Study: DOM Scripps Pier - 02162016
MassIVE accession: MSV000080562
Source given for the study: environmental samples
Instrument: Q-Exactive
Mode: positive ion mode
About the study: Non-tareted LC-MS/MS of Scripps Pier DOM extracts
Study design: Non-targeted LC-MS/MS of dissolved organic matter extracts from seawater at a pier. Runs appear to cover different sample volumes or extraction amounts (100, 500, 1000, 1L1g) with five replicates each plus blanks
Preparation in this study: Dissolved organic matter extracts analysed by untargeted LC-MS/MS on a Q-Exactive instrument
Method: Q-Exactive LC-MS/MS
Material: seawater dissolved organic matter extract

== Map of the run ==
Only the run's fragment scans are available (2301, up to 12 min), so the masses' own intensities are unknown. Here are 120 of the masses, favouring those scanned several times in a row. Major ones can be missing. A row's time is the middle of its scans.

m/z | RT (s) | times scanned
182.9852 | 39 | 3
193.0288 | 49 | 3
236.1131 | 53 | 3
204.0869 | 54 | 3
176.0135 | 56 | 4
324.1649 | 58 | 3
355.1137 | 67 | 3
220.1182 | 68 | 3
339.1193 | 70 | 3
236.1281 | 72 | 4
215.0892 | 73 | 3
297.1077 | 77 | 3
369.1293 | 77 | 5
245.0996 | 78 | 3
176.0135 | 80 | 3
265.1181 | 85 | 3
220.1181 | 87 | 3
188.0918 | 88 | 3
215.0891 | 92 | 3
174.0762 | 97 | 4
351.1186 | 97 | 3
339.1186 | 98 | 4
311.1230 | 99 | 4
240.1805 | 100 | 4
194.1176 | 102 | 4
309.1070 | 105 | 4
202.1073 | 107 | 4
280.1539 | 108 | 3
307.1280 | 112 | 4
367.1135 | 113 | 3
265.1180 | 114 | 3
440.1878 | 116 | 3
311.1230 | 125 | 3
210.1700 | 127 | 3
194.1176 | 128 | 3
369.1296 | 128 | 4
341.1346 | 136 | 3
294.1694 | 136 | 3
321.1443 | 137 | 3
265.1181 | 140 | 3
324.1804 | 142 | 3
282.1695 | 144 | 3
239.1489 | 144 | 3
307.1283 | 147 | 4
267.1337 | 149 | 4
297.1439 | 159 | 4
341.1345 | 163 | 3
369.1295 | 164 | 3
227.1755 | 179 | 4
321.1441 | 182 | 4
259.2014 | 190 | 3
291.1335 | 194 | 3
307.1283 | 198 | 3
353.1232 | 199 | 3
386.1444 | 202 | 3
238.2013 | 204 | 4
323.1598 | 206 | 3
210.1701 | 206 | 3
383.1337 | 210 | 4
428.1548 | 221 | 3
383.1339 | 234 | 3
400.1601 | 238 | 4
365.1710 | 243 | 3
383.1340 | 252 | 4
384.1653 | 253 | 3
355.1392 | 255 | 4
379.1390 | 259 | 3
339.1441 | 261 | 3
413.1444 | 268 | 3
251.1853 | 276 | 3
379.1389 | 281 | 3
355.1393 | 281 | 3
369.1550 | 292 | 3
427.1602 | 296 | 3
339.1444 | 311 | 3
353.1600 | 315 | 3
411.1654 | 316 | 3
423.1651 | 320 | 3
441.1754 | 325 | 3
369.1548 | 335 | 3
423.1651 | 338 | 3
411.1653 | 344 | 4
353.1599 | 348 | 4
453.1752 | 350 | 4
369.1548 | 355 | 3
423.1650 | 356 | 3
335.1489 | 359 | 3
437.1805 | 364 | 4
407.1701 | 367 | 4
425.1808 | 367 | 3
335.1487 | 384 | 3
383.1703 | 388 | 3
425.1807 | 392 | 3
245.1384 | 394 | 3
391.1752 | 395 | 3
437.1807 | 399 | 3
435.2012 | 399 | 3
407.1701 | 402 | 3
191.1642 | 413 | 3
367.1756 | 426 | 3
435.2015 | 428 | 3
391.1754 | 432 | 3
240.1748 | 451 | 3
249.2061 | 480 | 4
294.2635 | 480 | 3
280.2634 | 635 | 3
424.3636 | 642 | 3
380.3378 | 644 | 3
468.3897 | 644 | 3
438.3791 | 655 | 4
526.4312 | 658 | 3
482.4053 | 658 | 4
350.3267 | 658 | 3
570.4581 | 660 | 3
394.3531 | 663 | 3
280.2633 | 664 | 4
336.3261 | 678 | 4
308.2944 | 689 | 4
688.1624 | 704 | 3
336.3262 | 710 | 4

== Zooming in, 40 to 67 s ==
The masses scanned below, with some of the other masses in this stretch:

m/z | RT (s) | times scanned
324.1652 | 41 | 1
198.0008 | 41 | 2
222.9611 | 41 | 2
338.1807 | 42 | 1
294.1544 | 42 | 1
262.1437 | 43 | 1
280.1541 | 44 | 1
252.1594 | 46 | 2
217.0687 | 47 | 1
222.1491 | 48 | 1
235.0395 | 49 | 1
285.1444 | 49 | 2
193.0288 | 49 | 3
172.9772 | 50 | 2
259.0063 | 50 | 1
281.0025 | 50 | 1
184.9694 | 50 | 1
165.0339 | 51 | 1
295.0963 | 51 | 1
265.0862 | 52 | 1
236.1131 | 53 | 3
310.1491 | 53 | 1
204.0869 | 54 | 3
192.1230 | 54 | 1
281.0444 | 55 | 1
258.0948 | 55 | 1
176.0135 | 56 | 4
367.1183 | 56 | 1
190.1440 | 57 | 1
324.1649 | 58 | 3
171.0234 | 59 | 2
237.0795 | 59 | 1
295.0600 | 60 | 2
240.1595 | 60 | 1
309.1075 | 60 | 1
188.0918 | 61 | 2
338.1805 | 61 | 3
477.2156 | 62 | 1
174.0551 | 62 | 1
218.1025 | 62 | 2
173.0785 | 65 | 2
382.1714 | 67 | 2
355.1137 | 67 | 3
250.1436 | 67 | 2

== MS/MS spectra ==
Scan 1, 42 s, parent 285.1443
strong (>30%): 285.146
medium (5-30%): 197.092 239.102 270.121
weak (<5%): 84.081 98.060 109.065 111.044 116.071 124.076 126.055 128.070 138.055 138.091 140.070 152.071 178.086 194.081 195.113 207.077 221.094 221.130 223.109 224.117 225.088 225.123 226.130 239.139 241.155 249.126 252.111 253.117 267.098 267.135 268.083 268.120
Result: C13H21N2O5+; most likely C13H20N2O5 as [M+H]+. No structure assigned. Class: Carboxylic acids and derivatives.
Peaks: 84.081 C5H10N+ | 98.060 C5H8NO+ | 109.065 C7H9O+ | 111.044 C6H7O2+ | 116.071 C5H10NO2+ | 124.076 C7H10NO+ | 126.055 C6H8NO2+ | 128.070 C6H10NO2+ | 138.055 C7H8NO2+ | 138.091 C8H12NO+ | 140.070 C7H10NO2+ | 152.071 C8H10NO2+ | 178.086 C10H12NO2+ | 194.081 C10H12NO3+ (loss of C3H9NO2) | 195.113 C10H15N2O2+ (loss of C3H6O3) | 197.092 C9H13N2O3+ (loss of C4H8O2) | 207.077 C10H11N2O3+ | 224.117 C11H16N2O3+• | 225.088 C10H13N2O4+ (loss of C3H8O) | 225.123 C11H17N2O3+ (loss of C2H4O2) | 239.102 C11H15N2O4+ (loss of C2H6O) | 239.139 C12H19N2O3+ (loss of CH2O2) | 241.155 C12H21N2O3+ (loss of CO2) | 252.111 C12H16N2O4+• | 267.135 C13H19N2O4+ (loss of H2O) | 270.121 C12H18N2O5+• | 285.146 precursor
Possible structures for C13H20N2O5 [M+H]+ (probability): Palythene, CC=CNC1=C(OC)C(=NCC(=O)O)CC(O)(CO)C1 30% | something else 70%

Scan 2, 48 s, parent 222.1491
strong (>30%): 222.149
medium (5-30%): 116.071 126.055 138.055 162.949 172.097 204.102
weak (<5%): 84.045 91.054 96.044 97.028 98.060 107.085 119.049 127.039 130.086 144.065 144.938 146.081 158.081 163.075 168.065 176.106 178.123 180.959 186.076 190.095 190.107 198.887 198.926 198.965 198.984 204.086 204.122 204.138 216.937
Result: The ion is C13H20NO2+.

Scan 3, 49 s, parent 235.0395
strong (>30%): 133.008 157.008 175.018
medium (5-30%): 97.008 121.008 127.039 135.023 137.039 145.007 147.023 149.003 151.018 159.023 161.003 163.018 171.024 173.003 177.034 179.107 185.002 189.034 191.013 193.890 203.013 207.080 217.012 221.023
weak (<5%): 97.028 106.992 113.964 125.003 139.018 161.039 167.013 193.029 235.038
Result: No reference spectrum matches. Formula: undetermined. Precursor loses CH4O to 203.013, CH2O2 to 189.034, C2H4O2 to 175.018, CH2O2 + H2O to 171.024. By mass alone: 127.039 C6H7O3+.

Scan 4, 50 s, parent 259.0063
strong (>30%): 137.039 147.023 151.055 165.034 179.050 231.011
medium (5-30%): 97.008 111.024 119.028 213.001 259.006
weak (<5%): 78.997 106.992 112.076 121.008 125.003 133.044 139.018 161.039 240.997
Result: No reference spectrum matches. Formula: undetermined. Precursor loses CO to 231.011, CH2O2 to 213.001, SO3 to 179.050. By mass alone: 151.055 C12H7+.

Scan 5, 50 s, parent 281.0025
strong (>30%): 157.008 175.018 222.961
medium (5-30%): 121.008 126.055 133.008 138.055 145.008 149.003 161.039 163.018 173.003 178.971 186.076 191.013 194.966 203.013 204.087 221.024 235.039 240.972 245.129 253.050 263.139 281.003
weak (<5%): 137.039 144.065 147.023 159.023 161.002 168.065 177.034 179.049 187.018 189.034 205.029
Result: Best ion formula, uncertain: C9H10N2NaO3S2+.
Peaks: 126.055 C6H8NO2+ | 133.008 C6H6NaS+ | 138.055 C7H8NO2+ | 159.023 C5H7N2O2S+ | 161.039 C8H10NaS+ | 163.018 C7H8NaOS+ | 168.065 C8H10NO3+ | 178.971 C5H4N2NaS2+ | 191.013 C8H8NaO2S+ (loss of CH2N2OS) | 194.966 C5H4N2NaOS2+ (loss of C4H6O2) | 203.013 C9H8NaO2S+ (loss of H2N2OS) | 221.024 C9H10NaO3S+ (loss of N2S) | 222.961 C6H4N2NaO2S2+ (loss of C3H6O) | 240.972 C6H6N2NaO3S2+ (loss of C3H4) | 281.003 precursor

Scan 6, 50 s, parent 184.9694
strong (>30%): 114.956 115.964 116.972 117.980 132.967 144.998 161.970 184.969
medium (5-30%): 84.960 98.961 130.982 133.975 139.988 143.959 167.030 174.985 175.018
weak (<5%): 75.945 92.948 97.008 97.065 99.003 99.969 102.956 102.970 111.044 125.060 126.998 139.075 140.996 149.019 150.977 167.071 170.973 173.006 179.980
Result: Reads as inorganic or metal-containing ion.

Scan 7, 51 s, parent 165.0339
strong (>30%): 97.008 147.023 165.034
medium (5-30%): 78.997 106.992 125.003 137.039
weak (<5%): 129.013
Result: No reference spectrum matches. Formula: undetermined. Precursor loses H2O to 147.023, CO to 137.039.

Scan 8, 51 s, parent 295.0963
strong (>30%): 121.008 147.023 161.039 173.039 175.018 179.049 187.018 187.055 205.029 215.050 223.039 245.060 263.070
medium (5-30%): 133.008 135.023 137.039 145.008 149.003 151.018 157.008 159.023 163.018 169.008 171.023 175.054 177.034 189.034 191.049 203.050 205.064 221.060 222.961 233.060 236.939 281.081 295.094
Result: Best ion formula, uncertain: C18H15O4+.
Peaks: 179.049 C13H7O+ | 221.060 C15H9O2+ (loss of C3H6O2) | 233.060 C16H9O2+ (loss of C2H6O2) | 245.060 C17H9O2+ | 263.070 C17H11O3+ (loss of CH4O) | 281.081 C17H13O4+ (loss of CH2) | 295.094 precursor

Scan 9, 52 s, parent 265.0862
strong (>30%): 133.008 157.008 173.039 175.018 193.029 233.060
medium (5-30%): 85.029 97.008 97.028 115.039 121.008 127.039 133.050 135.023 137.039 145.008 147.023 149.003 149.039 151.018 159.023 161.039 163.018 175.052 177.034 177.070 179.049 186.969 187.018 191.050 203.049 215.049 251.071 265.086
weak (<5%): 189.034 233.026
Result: Best ion formula, uncertain: C17H13O3+.
Peaks: 85.029 C4H5O2+ | 97.028 C5H5O2+ | 115.039 C5H7O3+ | 127.039 C6H7O3+ | 177.070 C14H9+ (loss of C3H4O3) | 179.049 C13H7O+ (loss of C4H6O2) | 233.060 C16H9O2+ (loss of CH4O) | 251.071 C16H11O3+ (loss of CH2) | 265.086 precursor

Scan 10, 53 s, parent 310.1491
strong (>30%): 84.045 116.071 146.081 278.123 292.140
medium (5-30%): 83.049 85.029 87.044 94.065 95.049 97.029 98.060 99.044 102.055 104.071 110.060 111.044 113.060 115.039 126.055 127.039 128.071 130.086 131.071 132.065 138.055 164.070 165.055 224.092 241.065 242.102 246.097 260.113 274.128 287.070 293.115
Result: The ion is C12H24NO8+. Class: Organooxygen compounds.
Peaks: 83.049 C5H7O+ | 84.045 C4H6NO+ | 85.029 C4H5O2+ | 87.044 C4H7O2+ | 94.065 C6H8N+ | 95.049 C6H7O+ | 97.029 C5H5O2+ | 98.060 C5H8NO+ | 99.044 C5H7O2+ | 102.055 C4H8NO2+ | 104.071 C4H10NO2+ | 110.060 C6H8NO+ | 111.044 C6H7O2+ | 113.060 C6H9O2+ | 115.039 C5H7O3+ | 116.071 C5H10NO2+ | 126.055 C6H8NO2+ | 127.039 C6H7O3+ | 128.071 C6H10NO2+ | 130.086 C6H12NO2+ | 131.071 C6H11O3+ | 132.065 C5H10NO3+ | 138.055 C7H8NO2+ | 146.081 C6H12NO3+ | 164.070 C9H10NO2+ | 165.055 C9H9O3+ | 224.092 C11H14NO4+ | 242.102 C11H16NO5+ | 246.097 C10H16NO6+ | 260.113 C11H18NO6+ | 274.128 C12H20NO6+ (loss of 2 H2O) | 278.123 C11H20NO7+ (loss of CH4O) | 292.140 C12H22NO7+ (loss of H2O)

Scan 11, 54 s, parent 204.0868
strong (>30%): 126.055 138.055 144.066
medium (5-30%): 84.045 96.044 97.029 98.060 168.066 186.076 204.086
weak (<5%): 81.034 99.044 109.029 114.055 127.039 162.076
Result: The ion is C8H14NO5+. Class: Organooxygen compounds. May be an in-source fragment.
Peaks: 84.045 C4H6NO+ | 96.044 C5H6NO+ | 97.029 C5H5O2+ | 98.060 C5H8NO+ | 109.029 C6H5O2+ | 126.055 C6H8NO2+ (loss of C2H6O3) | 138.055 C7H8NO2+ | 144.066 C6H10NO3+ (loss of C2H4O2) | 168.066 C8H10NO3+ (loss of 2 H2O) | 186.076 C8H12NO4+ (loss of H2O) | 204.086 precursor

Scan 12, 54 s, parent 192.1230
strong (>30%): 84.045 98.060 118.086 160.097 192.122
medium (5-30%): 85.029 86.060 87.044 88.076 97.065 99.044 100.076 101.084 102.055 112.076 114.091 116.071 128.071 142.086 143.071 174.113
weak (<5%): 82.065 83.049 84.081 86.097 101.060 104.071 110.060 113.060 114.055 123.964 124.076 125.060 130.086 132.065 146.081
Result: The ion is C8H18NO4+. Class: Organooxygen compounds.
Peaks: 83.049 C5H7O+ | 84.045 C4H6NO+ | 84.081 C5H10N+ | 85.029 C4H5O2+ | 86.060 C4H8NO+ | 87.044 C4H7O2+ | 88.076 C4H10NO+ | 97.065 C6H9O+ | 98.060 C5H8NO+ | 99.044 C5H7O2+ | 100.076 C5H10NO+ (loss of C3H8O3) | 101.060 C5H9O2+ (loss of C3H9NO2) | 102.055 C4H8NO2+ (loss of C4H10O2) | 110.060 C6H8NO+ | 112.076 C6H10NO+ | 114.091 C6H12NO+ (loss of C2H6O3) | 116.071 C5H10NO2+ (loss of C3H8O2) | 118.086 C5H12NO2+ (loss of C3H6O2) | 128.071 C6H10NO2+ | 142.086 C7H12NO2+ | 143.071 C7H11O3+ | 146.081 C6H12NO3+ (loss of C2H6O) | 160.097 C7H14NO3+ (loss of CH4O) | 174.113 C8H16NO3+ (loss of H2O) | 192.122 precursor

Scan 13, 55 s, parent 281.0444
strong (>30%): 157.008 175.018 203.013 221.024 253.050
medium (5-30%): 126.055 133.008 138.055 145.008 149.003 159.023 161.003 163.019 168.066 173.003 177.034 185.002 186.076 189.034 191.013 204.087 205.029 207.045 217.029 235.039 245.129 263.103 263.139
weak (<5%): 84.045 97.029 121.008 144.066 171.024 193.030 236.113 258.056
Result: Best ion formula, uncertain: C16H9O5+.
Peaks: 253.050 C15H9O4+ (loss of CO)

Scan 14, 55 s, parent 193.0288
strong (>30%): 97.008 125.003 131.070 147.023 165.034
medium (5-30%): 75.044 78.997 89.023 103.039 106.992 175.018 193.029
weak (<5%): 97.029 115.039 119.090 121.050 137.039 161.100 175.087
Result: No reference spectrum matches. Formula: undetermined. Precursor loses H2O to 175.018, CO to 165.034, CH2O2 to 147.023. By mass alone: 103.039 C4H7O3+, 89.023 C3H5O3+, 75.044 C3H7O2+.

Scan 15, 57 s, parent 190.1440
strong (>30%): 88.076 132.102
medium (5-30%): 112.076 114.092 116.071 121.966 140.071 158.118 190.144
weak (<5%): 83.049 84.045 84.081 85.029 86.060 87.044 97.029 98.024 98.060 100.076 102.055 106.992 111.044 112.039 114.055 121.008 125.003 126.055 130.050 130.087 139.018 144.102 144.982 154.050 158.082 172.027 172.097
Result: C9H20NO3+; most likely C9H19NO3 as [M+H]+. No structure assigned.
Peaks: 88.076 C4H10NO+ | 97.029 C5H5O2+ | 112.076 C6H10NO+ | 114.092 C6H12NO+ (loss of C3H8O2) | 116.071 C5H10NO2+ (loss of C4H10O) | 132.102 C6H14NO2+ (loss of C3H6O) | 158.118 C8H16NO2+ (loss of CH4O) | 190.144 precursor
Possible structures for C9H19NO3 [M+H]+ (probability): 4-[bis(2-hydroxyethyl)amino]pentan-2-one, CC(=O)CC(C)N(CCO)CCO 6% | 4-(dimethylamino)-6-methoxy-2-methyloxan-3-ol, COC1CC(N(C)C)C(O)C(C)O1 5% | something else 89%

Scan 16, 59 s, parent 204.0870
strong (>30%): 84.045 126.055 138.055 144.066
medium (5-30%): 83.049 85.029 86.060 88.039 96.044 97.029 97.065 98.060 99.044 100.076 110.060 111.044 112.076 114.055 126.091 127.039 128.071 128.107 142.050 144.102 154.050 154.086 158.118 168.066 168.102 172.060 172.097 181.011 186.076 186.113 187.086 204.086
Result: The ion is C8H14NO5+. May be an in-source fragment.
Peaks: 83.049 C5H7O+ | 84.045 C4H6NO+ | 85.029 C4H5O2+ | 86.060 C4H8NO+ | 88.039 C3H6NO2+ | 96.044 C5H6NO+ | 97.029 C5H5O2+ | 97.065 C6H9O+ | 98.060 C5H8NO+ | 99.044 C5H7O2+ | 100.076 C5H10NO+ | 110.060 C6H8NO+ (loss of C2H6O4) | 111.044 C6H7O2+ (loss of C2H7NO3) | 112.076 C6H10NO+ (loss of C2H4O4) | 114.055 C5H8NO2+ (loss of C3H6O3) | 126.055 C6H8NO2+ (loss of C2H6O3) | 126.091 C7H12NO+ (loss of CH2O4) | 127.039 C6H7O3+ (loss of C2H7NO2) | 128.071 C6H10NO2+ (loss of C2H4O3) | 138.055 C7H8NO2+ | 142.050 C6H8NO3+ (loss of C2H6O2) | 144.066 C6H10NO3+ (loss of C2H4O2) | 154.050 C7H8NO3+ | 168.066 C8H10NO3+ (loss of 2 H2O) | 172.060 C7H10NO4+ (loss of CH4O) | 186.076 C8H12NO4+ (loss of H2O) | 204.086 precursor

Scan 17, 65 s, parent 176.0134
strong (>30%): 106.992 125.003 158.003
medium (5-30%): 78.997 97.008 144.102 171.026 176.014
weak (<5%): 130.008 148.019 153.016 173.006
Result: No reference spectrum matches. Formula: undetermined. Precursor loses H2O to 158.003.

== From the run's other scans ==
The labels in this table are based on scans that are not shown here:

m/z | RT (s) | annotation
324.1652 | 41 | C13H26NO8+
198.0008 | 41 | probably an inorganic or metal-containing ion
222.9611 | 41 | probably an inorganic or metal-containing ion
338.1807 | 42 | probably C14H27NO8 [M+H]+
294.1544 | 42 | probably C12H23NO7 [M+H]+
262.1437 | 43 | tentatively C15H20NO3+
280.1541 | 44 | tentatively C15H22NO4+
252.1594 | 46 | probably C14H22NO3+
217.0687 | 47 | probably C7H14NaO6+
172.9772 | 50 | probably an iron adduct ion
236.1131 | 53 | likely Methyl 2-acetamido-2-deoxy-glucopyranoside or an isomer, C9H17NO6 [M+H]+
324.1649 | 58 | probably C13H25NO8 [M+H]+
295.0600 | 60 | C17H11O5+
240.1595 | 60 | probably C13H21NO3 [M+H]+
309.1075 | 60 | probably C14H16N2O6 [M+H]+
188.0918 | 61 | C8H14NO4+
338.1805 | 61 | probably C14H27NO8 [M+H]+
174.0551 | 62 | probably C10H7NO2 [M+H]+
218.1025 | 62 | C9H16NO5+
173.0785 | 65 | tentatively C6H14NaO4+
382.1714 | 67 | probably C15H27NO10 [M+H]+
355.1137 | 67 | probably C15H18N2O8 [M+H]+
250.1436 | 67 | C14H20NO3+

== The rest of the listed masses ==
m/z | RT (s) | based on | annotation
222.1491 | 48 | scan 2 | probably C13H20NO2+
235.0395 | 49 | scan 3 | not assigned
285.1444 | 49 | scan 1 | probably C13H20N2O5 [M+H]+
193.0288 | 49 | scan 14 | not assigned
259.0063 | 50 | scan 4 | not assigned
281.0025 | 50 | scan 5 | tentatively C9H10N2NaO3S2+
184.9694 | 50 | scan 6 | probably an inorganic or metal-containing ion
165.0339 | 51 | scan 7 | not assigned
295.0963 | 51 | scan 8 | tentatively C18H15O4+
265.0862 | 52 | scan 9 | tentatively C17H13O3+
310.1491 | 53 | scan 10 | C12H24NO8+
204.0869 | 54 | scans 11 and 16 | C8H14NO5+
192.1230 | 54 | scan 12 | C8H18NO4+
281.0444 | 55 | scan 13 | tentatively C16H9O5+
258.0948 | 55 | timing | probably [M+Na]+ of the molecule that gives 236.1131 (likely Methyl 2-acetamido-2-deoxy-glucopyranoside or an isomer)
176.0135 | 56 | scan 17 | not assigned
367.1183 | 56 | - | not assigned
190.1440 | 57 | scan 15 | probably C9H19NO3 [M+H]+
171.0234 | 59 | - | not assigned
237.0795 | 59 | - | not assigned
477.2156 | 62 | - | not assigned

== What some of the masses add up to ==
- At 53 s, 2 masses probably come from one molecule, likely Methyl 2-acetamido-2-deoxy-glucopyranoside or an isomer (C9H17NO6): 236.1131 [M+H]+ and 258.0948 [M+Na]+.